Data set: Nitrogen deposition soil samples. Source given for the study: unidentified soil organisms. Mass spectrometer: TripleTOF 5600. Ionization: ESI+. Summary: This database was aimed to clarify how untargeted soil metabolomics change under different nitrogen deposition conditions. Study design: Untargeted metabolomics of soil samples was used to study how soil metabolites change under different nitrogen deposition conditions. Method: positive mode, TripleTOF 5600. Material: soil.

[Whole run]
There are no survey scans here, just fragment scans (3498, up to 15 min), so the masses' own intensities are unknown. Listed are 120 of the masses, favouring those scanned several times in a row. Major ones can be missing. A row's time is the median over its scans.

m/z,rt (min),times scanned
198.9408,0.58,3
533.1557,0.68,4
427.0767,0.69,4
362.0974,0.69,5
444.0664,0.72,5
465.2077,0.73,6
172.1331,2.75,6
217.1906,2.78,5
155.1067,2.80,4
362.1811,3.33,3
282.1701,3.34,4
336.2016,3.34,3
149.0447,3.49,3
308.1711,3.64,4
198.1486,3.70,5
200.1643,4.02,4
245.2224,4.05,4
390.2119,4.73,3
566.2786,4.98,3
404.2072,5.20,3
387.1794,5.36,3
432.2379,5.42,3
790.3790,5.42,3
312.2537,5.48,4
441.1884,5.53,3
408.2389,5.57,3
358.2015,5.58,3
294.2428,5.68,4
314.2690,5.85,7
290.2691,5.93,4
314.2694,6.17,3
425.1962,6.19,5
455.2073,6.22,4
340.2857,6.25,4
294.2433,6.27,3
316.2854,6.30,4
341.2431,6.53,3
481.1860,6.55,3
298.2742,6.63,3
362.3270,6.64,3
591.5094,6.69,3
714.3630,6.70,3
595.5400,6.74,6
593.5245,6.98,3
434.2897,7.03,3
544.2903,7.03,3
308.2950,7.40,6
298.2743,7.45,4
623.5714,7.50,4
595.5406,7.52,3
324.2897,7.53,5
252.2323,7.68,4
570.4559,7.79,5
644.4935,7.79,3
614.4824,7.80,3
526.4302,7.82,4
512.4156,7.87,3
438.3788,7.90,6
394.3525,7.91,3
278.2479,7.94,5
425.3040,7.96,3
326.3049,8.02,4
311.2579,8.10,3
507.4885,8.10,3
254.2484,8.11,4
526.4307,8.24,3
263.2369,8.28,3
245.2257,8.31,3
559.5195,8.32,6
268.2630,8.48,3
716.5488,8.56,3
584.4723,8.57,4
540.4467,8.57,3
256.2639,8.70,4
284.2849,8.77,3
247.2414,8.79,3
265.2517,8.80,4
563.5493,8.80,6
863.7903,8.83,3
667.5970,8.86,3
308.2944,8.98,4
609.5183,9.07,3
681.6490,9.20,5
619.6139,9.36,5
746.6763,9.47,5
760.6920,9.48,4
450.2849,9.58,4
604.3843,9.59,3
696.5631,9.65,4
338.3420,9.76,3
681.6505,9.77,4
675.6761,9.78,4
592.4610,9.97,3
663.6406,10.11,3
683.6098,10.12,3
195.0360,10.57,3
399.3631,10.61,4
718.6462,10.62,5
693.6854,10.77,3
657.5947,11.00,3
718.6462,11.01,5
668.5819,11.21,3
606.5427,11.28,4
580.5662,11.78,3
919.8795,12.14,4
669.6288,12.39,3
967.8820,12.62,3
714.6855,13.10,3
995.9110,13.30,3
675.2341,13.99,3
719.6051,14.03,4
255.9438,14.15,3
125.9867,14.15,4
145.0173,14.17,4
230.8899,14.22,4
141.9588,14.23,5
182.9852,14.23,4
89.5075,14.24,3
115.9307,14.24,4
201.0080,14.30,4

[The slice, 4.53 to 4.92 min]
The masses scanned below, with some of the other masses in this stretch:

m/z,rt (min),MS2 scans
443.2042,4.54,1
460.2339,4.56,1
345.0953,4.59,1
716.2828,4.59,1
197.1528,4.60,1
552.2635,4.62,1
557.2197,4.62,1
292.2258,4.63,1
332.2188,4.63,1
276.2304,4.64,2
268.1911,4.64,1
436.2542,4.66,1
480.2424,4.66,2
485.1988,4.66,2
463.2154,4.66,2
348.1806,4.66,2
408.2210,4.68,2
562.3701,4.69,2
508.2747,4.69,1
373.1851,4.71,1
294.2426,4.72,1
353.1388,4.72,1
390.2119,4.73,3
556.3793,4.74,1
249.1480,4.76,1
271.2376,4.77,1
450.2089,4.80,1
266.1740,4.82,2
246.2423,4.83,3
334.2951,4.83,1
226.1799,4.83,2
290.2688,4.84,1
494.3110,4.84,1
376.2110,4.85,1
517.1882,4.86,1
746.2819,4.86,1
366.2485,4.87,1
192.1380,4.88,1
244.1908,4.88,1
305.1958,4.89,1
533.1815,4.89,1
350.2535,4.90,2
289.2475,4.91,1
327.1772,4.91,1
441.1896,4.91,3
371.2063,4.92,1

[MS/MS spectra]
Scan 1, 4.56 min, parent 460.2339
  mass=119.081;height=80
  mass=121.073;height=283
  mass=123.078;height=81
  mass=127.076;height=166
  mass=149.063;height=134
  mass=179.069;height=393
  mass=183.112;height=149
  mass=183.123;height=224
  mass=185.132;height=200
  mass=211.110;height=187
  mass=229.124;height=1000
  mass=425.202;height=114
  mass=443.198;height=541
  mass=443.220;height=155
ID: Best ion formula, uncertain: C25H34NO7+.
Peak formulas, by exact mass:
m/z 127.076 C7H11O2+
m/z 179.069 C10H11O3+
m/z 185.132 C14H17+
m/z 211.110 C15H15O+
m/z 229.124 C15H17O2+

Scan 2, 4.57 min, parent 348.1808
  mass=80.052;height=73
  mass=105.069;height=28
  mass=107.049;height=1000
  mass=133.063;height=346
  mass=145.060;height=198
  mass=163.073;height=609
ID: C19H26NO5+; most likely C19H22O5 as [M+NH4]+. No structure assigned.
Peak formulas, by exact mass:
m/z 107.049 C7H7O+
m/z 133.063 C9H9O+
Structure candidates for C19H22O5 [M+NH4]+, most likely first:
OCC(O)COc1ccc(Cc2ccc(OCC3CO3)cc2)cc1, p=0.10
other, p=0.90

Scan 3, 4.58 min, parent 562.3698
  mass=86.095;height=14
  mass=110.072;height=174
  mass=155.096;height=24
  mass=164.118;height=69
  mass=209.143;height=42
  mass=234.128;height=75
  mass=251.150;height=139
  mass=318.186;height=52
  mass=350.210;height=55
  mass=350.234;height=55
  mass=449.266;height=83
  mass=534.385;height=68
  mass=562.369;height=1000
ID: C28H48N7O5+; most likely C28H47N7O5 as [M+H]+. No structure assigned. Likely class: Carboxylic acids and derivatives. This scan alone may not settle the call.
Peak formulas, by exact mass:
m/z 86.095 C5H12N+
m/z 110.072 C5H8N3+
m/z 164.118 C9H14N3+
m/z 234.128 C17H16N+
m/z 251.150 C12H19N4O2+
m/z 350.210 C18H28N3O4+
m/z 449.266 C25H33N6O2+
m/z 562.369 C28H48N7O5+ precursor

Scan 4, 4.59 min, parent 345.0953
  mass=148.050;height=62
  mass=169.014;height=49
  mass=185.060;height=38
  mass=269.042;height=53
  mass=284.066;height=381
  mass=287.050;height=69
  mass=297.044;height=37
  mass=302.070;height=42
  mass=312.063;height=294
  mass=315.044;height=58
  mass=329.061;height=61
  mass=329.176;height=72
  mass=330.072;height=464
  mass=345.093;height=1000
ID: Candidate ion formulas, none certain: C16H18NaO7+ 0.24.

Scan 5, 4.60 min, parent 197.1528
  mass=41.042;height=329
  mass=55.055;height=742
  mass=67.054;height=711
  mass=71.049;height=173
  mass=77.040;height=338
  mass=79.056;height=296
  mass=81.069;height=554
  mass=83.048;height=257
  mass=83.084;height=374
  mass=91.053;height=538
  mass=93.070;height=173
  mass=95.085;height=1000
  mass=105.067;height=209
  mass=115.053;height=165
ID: Ion formula C12H21O2+; adduct and structure open.
Peak formulas, by exact mass:
m/z 55.055 C4H7+
m/z 67.054 C5H7+
m/z 71.049 C4H7O+
m/z 77.040 C6H5+
m/z 81.069 C6H9+
m/z 83.048 C5H7O+
m/z 83.084 C6H11+
m/z 91.053 C7H7+
m/z 93.070 C7H9+
m/z 95.085 C7H11+

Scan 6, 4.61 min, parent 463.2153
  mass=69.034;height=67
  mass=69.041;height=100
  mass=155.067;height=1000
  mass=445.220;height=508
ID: Ion formula C21H35O11+; adduct and structure open. This scan alone may not settle the call.

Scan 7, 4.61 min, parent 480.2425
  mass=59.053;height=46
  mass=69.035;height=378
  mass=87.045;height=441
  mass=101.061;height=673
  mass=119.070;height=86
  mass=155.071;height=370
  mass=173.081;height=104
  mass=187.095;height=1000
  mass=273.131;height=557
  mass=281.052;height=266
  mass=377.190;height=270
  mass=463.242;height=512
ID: Ion formula C21H38NO11+; adduct and structure open. Likely class: Carboxylic acids and derivatives.
Peak formulas, by exact mass:
m/z 69.035 C4H5O+
m/z 87.045 C4H7O2+
m/z 101.061 C5H9O2+
m/z 119.070 C5H11O3+
m/z 155.071 C8H11O3+
m/z 173.081 C8H13O4+
m/z 273.131 C13H21O6+
m/z 281.052 C9H13O10+

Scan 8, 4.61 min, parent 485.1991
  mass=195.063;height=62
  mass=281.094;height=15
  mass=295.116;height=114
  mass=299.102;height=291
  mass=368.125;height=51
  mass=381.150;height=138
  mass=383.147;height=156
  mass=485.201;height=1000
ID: C21H34NaO11+; most likely C21H34O11 as [M+Na]+. No structure assigned. Likely class: Carboxylic acids and derivatives. This scan alone may not settle the call.
Peak formulas, by exact mass:
m/z 195.063 C8H12NaO4+
m/z 381.150 C17H26NaO8+
m/z 485.201 C21H34NaO11+ precursor
Structure candidates for C21H34O11 [M+Na]+, most likely first:
COC(=O)CC(C)OC(=O)CC(C)OC(=O)CC(C)OC(=O)CC(C)OC(=O)CC(C)O (in silico), p=0.21
other, p=0.79

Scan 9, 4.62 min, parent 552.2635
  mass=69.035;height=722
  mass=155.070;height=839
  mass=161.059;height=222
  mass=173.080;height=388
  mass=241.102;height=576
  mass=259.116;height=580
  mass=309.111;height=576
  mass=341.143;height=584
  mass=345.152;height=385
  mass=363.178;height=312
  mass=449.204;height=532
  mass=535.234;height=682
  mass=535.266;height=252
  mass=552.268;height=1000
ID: Ion formula C24H42NO13+; adduct and structure open. Likely class: Carboxylic acids and derivatives.
Peak formulas, by exact mass:
m/z 155.070 C8H11O3+
m/z 161.059 C10H9O2+
m/z 173.080 C8H13O4+
m/z 241.102 C19H13+
m/z 259.116 C12H19O6+
m/z 341.143 C13H25O10+
m/z 345.152 C16H25O8+
m/z 449.204 C20H33O11+
m/z 535.234 C24H39O13+ loss of NH3
m/z 552.268 C24H42NO13+ precursor

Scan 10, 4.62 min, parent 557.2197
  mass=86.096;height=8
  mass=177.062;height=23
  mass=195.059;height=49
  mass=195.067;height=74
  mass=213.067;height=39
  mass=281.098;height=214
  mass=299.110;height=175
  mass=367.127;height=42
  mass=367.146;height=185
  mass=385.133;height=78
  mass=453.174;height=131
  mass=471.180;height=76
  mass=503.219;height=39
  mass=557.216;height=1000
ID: [M+Na]+ of C24H38O13, probably CC(O)CC(=O)OC(C)CC(=O)OC(C)CC(=O)OC(C)CC(=O)OC(C)CC(=O)OC(C)CC(=O)O. Likely class: Carboxylic acids and derivatives. This scan alone may not settle the call.
Peak formulas, by exact mass:
m/z 195.067 C10H11O4+
m/z 367.127 C14H23O11+
m/z 471.180 C20H32NaO11+ loss of C4H6O2
m/z 557.216 C24H38NaO13+ precursor
Structure candidates for C24H38O13 [M+Na]+, most likely first:
CC(O)CC(=O)OC(C)CC(=O)OC(C)CC(=O)OC(C)CC(=O)OC(C)CC(=O)OC(C)CC(=O)O, p=0.73
other, p=0.27

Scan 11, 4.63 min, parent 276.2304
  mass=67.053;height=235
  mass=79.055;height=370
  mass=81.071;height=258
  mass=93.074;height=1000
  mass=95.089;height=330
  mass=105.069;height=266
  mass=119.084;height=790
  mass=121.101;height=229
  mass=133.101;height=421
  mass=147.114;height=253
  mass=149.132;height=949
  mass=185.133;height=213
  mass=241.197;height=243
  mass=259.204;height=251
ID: Ion formula C18H30NO+; adduct and structure open.
Peak formulas, by exact mass:
m/z 67.053 C5H7+
m/z 79.055 C6H7+
m/z 81.071 C6H9+
m/z 105.069 C8H9+
m/z 121.101 C9H13+
m/z 133.101 C10H13+
m/z 149.132 C11H17+
m/z 241.197 C18H25+ loss of H2O + NH3
m/z 259.204 C18H27O+ loss of NH3

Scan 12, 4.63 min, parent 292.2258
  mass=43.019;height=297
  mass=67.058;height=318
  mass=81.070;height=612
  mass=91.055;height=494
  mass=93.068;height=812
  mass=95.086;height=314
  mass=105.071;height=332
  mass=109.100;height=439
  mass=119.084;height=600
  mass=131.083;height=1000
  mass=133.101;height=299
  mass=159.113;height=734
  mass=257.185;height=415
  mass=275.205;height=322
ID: Best ion formula, uncertain: C18H30NO2+.

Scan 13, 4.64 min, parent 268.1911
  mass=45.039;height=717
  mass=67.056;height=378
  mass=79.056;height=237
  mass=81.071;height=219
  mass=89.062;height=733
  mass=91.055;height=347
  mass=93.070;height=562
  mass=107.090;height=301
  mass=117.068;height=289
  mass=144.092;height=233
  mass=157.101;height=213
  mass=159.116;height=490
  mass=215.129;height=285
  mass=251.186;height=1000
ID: Ion formula C15H26NO3+; adduct and structure open.

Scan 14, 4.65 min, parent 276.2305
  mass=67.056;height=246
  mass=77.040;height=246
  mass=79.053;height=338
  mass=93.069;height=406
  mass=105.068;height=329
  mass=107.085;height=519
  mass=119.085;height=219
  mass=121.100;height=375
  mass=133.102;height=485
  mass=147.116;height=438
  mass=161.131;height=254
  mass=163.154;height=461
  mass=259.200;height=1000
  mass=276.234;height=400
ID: Best ion formula, uncertain: C18H30NO+.
Peak formulas, by exact mass:
m/z 67.056 C5H7+
m/z 79.053 C6H7+
m/z 93.069 C7H9+
m/z 107.085 C8H11+
m/z 119.085 C9H11+
m/z 121.100 C9H13+
m/z 133.102 C10H13+
m/z 147.116 C11H15+
m/z 276.234 C18H30NO+ precursor

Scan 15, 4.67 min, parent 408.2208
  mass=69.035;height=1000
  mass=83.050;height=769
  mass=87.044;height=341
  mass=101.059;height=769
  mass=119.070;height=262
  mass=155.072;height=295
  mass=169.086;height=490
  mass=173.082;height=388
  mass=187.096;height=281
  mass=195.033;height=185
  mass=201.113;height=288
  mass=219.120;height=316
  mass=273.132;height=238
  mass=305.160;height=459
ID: Ion formula C18H34NO9+; adduct and structure open. Likely class: Carboxylic acids and derivatives.
Peak formulas, by exact mass:
m/z 69.035 C4H5O+
m/z 83.050 C5H7O+
m/z 87.044 C4H7O2+
m/z 101.059 C5H9O2+
m/z 119.070 C5H11O3+
m/z 169.086 C9H13O3+
m/z 173.082 C8H13O4+
m/z 187.096 C9H15O4+
m/z 201.113 C10H17O4+
m/z 273.132 C13H21O6+
m/z 305.160 C14H25O7+

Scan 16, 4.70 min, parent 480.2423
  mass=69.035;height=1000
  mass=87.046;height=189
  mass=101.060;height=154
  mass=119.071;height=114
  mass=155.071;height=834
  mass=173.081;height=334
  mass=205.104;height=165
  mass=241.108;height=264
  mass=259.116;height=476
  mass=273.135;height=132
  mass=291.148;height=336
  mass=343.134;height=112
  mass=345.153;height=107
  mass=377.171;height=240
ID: Elutes with scan 8, and the two masses fit one molecule, C21H34O11, as [M+Na]+ there and [M+NH4]+ here. The ion is then C21H38NO11+.
Peak formulas, by exact mass:
m/z 69.035 C4H5O+
m/z 101.060 C5H9O2+
m/z 119.071 C5H11O3+
m/z 155.071 C8H11O3+
m/z 173.081 C8H13O4+
m/z 241.108 C12H17O5+
m/z 259.116 C12H19O6+
m/z 273.135 C13H21O6+
m/z 345.153 C16H25O8+

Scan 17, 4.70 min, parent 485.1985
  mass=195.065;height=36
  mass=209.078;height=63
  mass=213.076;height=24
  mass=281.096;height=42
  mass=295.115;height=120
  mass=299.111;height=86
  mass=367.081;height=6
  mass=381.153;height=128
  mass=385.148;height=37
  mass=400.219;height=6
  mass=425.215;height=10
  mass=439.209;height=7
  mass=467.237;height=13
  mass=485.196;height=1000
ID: C21H34NaO11+; most likely C21H34O11 as [M+Na]+. No structure assigned. Likely class: Carboxylic acids and derivatives.
Peak formulas, by exact mass:
m/z 195.065 C10H11O4+
m/z 209.078 C9H14NaO4+
m/z 213.076 C10H13O5+
m/z 485.196 C21H34NaO11+ precursor
Structure candidates for C21H34O11 [M+Na]+, most likely first:
COC(=O)CC(C)OC(=O)CC(C)OC(=O)CC(C)OC(=O)CC(C)OC(=O)CC(C)O (in silico), p=0.23
other, p=0.77

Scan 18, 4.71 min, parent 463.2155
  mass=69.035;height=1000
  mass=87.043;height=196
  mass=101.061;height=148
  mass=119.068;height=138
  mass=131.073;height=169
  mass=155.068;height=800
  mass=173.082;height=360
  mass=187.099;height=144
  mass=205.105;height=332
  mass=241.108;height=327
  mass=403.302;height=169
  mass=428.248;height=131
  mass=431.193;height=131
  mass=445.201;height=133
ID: Appears at about the same time as scan 8, and together they fit one molecule, C21H34O11, as [M+Na]+ there and [M+H]+ here. That would make the ion C21H35O11+.
Peak formulas, by exact mass:
m/z 69.035 C4H5O+
m/z 87.043 C4H7O2+
m/z 101.061 C5H9O2+
m/z 173.082 C8H13O4+
m/z 241.108 C12H17O5+
m/z 431.193 C20H31O10+ loss of CH4O
Structure candidates for C21H34O11 [M+H]+, most likely first:
COC(=O)CC(C)OC(=O)CC(C)OC(=O)CC(C)OC(=O)CC(C)OC(=O)CC(C)O (in silico), p=0.19
other, p=0.81

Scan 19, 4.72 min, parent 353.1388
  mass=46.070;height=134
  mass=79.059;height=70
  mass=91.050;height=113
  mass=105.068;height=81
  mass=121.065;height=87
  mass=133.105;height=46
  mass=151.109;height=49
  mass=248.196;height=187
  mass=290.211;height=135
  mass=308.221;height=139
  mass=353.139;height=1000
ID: Best ion formula, uncertain: C19H22NaO5+. Another ion of the same compound would help confirm this.

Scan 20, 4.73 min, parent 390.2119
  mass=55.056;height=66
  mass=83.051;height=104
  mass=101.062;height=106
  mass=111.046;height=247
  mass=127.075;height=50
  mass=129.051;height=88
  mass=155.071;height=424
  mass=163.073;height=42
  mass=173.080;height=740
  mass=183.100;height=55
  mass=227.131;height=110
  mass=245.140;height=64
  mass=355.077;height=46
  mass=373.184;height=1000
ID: C18H32NO8+; most likely C18H28O8 as [M+NH4]+. No structure assigned. Likely class: Carboxylic acids and derivatives.
Peak formulas, by exact mass:
m/z 111.046 C6H7O2+
m/z 127.075 C7H11O2+
m/z 155.071 C8H11O3+
m/z 173.080 C8H13O4+
m/z 183.100 C10H15O3+
m/z 245.140 C12H21O5+
m/z 373.184 C18H29O8+ loss of NH3
Structure candidates for C18H28O8 [M+NH4]+, most likely first:
O=C1CCCCC(=O)OCCOC(=O)CCCCC(=O)OCCCCO1 (in silico), p=0.11
other, p=0.89

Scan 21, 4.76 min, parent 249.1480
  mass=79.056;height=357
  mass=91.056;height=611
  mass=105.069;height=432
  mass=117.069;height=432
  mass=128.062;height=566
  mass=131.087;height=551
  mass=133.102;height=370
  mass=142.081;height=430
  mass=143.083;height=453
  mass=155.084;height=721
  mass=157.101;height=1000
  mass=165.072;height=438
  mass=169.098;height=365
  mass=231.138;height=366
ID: Ion formula C15H21O3+; adduct and structure open. Some main peaks are unassigned, so the spectrum may be mixed.

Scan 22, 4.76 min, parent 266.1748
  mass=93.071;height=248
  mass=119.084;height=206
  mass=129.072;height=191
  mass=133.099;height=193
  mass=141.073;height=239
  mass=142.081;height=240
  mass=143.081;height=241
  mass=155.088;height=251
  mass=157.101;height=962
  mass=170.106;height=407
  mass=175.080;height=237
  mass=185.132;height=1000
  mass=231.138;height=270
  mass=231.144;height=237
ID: Ion formula C15H24NO3+; adduct and structure open. Likely class: Prenol lipids.
Peak formulas, by exact mass:
m/z 93.071 C7H9+
m/z 119.084 C9H11+
m/z 129.072 C10H9+
m/z 157.101 C12H13+
m/z 185.132 C14H17+
m/z 231.138 C15H19O2+ loss of H2O + NH3
Structure candidates for C15H20O3 [M+NH4]+, most likely first:
Santamarine, C=C1C(=O)OC2C1CCC1(C)C(O)CC=C(C)C21, p=0.21
Pseudoivalin, C=C1C(=O)OC2CC(C)=C3CCC(C)(O)C3CC12, p=0.05
other, p=0.74

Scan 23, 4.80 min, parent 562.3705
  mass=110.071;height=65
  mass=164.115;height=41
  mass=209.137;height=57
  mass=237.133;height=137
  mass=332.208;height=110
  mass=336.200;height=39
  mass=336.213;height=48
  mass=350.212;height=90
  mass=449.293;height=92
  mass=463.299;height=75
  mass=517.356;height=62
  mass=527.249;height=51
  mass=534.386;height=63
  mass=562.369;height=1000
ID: C28H48N7O5+; most likely C28H47N7O5 as [M+H]+. No structure assigned. Likely class: Carboxylic acids and derivatives.
Peak formulas, by exact mass:
m/z 110.071 C5H8N3+
m/z 332.208 C17H26N5O2+
m/z 336.213 C15H26N7O2+
m/z 350.212 C12H28N7O5+
m/z 449.293 C27H37N4O2+
m/z 463.299 C23H39N6O4+ loss of C5H9NO
m/z 562.369 C28H48N7O5+ precursor

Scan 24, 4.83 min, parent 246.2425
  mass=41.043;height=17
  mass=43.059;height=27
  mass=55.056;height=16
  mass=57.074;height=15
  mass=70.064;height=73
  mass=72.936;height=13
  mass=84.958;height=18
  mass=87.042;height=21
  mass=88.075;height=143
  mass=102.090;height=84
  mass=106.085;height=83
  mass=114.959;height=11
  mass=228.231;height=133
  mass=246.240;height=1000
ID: Precursor loses H2O to 228.231. Candidate ion formulas, none certain: C14H32NO2+ 0.89. Top candidate: [M+H]+ of C14H31NO2. Assuming C14H32NO2+: assigned product ions: 228.231 C14H30NO+, 106.085 C4H12NO2+, 102.090 C5H12NO+, 88.075 C4H10NO+, 70.064 C4H8N+.

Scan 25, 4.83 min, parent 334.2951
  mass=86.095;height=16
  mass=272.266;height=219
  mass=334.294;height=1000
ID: Ion formula C18H40NO4+; adduct and structure open. This scan alone may not settle the call.

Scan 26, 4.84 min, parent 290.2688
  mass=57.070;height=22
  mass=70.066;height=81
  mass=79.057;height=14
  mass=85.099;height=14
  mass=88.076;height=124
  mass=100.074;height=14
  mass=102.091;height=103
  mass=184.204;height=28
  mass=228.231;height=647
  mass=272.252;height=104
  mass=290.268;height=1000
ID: C16H36NO3+; most likely C16H35NO3 as [M+H]+. No structure assigned.
Peak formulas, by exact mass:
m/z 70.066 C4H8N+
m/z 88.076 C4H10NO+
m/z 102.091 C5H12NO+
m/z 228.231 C14H30NO+ loss of C2H6O2
m/z 290.268 C16H36NO3+ precursor
Structure candidates for C16H35NO3 [M+H]+, most likely first:
N,N-bis(2-hydroxyethyl)dodecan-1-amine oxide, CCCCCCCCCCCC[N+]([O-])(CCO)CCO, p=0.23
2-[decyl-[2-(2-hydroxyethoxy)ethyl]amino]ethanol, CCCCCCCCCCN(CCO)CCOCCO, p=0.21
1-[bis(2-hydroxyethyl)amino]dodecan-2-ol, CCCCCCCCCCC(O)CN(CCO)CCO, p=0.05
other, p=0.51

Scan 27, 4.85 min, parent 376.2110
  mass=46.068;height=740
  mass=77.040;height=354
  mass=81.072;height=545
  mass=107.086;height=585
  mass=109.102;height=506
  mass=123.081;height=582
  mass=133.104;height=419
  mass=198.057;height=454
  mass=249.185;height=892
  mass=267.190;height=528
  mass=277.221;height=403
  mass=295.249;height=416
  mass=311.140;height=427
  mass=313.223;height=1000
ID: Fragments with one fitting formula: 109.102 C8H13+, 107.086 C8H11+.

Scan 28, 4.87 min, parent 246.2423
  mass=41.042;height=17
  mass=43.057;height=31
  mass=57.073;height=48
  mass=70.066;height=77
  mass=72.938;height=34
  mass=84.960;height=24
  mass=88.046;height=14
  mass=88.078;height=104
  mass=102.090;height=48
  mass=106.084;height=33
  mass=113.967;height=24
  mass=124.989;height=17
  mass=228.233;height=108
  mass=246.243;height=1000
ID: Ion formula C14H32NO2+; adduct and structure open. This scan alone may not settle the call.

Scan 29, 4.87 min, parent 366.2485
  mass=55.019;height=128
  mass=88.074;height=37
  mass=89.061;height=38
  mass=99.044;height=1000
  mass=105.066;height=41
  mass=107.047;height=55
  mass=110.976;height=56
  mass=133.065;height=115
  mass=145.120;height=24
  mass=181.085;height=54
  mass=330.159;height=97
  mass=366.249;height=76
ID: Tentatively C=CC(=O)OCCOCCOCCOCCOCCOCCCC (C17H32O7, [M+NH4]+). Likely class: Carboxylic acids and derivatives.
Peak formulas, by exact mass:
m/z 55.019 C3H3O+
m/z 99.044 C5H7O2+
m/z 133.065 C9H9O+
m/z 181.085 C10H13O3+
m/z 366.249 C17H36NO7+ precursor
Structure candidates for C17H32O7 [M+NH4]+, most likely first:
C=CC(=O)OCCOCCOCCOCCOCCOCCCC, p=0.61
other, p=0.39

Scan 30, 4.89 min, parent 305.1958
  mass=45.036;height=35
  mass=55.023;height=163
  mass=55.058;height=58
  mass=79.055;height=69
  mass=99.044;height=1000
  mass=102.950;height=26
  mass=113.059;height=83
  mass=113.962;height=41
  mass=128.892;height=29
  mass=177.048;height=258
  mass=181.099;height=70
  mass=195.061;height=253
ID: Best ion formula, uncertain: C15H29O6+. This scan alone may not settle the call.
Peak formulas, by exact mass:
m/z 79.055 C6H7+
m/z 99.044 C5H7O2+
m/z 113.059 C6H9O2+

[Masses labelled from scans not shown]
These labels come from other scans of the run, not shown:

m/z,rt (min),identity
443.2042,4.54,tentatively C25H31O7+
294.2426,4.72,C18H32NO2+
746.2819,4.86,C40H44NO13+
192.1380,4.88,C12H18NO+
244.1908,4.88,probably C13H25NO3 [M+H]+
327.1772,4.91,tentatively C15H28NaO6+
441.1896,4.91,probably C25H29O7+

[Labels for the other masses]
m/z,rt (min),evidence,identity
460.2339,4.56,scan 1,tentatively C25H34NO7+
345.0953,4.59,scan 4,not assigned
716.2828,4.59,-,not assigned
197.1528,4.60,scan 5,C12H21O2+
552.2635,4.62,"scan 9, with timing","probably [M+NH4]+ of the molecule that gives 557.2197 (C24H38O13), usually a lab contaminant"
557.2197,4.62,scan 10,"likely CC(O)CC(=O)OC(C)CC(=O)OC(C)CC(=O)OC(C)CC(=O)OC(C)CC(=O)OC(C)CC(=O)O, C24H38O13 [M+Na]+, usually a lab contaminant"
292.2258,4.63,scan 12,tentatively C18H30NO2+
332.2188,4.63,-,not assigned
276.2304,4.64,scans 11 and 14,C18H30NO+
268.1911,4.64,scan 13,probably C15H26NO3+
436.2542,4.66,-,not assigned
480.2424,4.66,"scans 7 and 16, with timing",probably [M+NH4]+ of the molecule that gives 463.2154 (C21H34O11)
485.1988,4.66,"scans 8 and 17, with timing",probably [M+Na]+ of the molecule that gives 463.2154 (C21H34O11)
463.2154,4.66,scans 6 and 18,probably C21H34O11 [M+H]+
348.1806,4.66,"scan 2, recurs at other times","probably C19H22O5 [M+NH4]+ (perhaps background, or a peak's tail)"
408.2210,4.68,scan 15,C18H34NO9+
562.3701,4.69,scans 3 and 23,probably C28H47N7O5 [M+H]+
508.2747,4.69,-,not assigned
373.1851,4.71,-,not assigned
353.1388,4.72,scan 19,tentatively C19H22NaO5+
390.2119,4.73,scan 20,probably C18H28O8 [M+NH4]+
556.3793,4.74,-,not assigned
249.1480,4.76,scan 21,probably C15H21O3+ (the spectrum may be mixed)
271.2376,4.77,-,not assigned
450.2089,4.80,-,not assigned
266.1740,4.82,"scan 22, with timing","C15H24NO3+, though it may just be [M+Na]+ of the molecule that gives 244.1908 (C13H25NO3)"
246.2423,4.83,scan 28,probably C14H32NO2+
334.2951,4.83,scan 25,probably C18H40NO4+
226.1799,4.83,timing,probably [M+H-H2O]+ of the molecule that gives 244.1908 (C13H25NO3)
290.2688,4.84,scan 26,probably C16H35NO3 [M+H]+
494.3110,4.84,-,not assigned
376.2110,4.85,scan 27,not assigned
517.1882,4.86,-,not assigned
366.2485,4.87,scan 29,"tentatively C=CC(=O)OCCOCCOCCOCCOCCOCCCC, C17H32O7 [M+NH4]+, usually a lab contaminant"
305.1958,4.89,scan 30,tentatively C15H29O6+
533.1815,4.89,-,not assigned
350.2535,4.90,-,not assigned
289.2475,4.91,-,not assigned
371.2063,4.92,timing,"probably [M+Na]+ of the molecule that gives 366.2485 (tentatively C=CC(=O)OCCOCCOCCOCCOCCOCCCC), usually a lab contaminant"

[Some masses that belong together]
- At 4.62 min, 2 masses probably come from one molecule, likely CC(O)CC(=O)OC(C)CC(=O)OC(C)CC(=O)OC(C)CC(=O)OC(C)CC(=O)OC(C)CC(=O)O (C24H38O13), usually a lab contaminant: 557.2197 [M+Na]+ and 552.2635 [M+NH4]+.
- At 4.66 min, 3 masses probably come from one molecule, C21H34O11: 463.2154 [M+H]+, 485.1988 [M+Na]+ and 480.2424 [M+NH4]+.
- At 4.87 min, 2 masses probably come from one molecule, tentatively C=CC(=O)OCCOCCOCCOCCOCCOCCCC (C17H32O7), usually a lab contaminant: 366.2485 [M+NH4]+ and 371.2063 [M+Na]+.
- At 4.88 min, 2 masses probably come from one molecule, C13H25NO3: 244.1908 [M+H]+ and 226.1799 [M+H-H2O]+.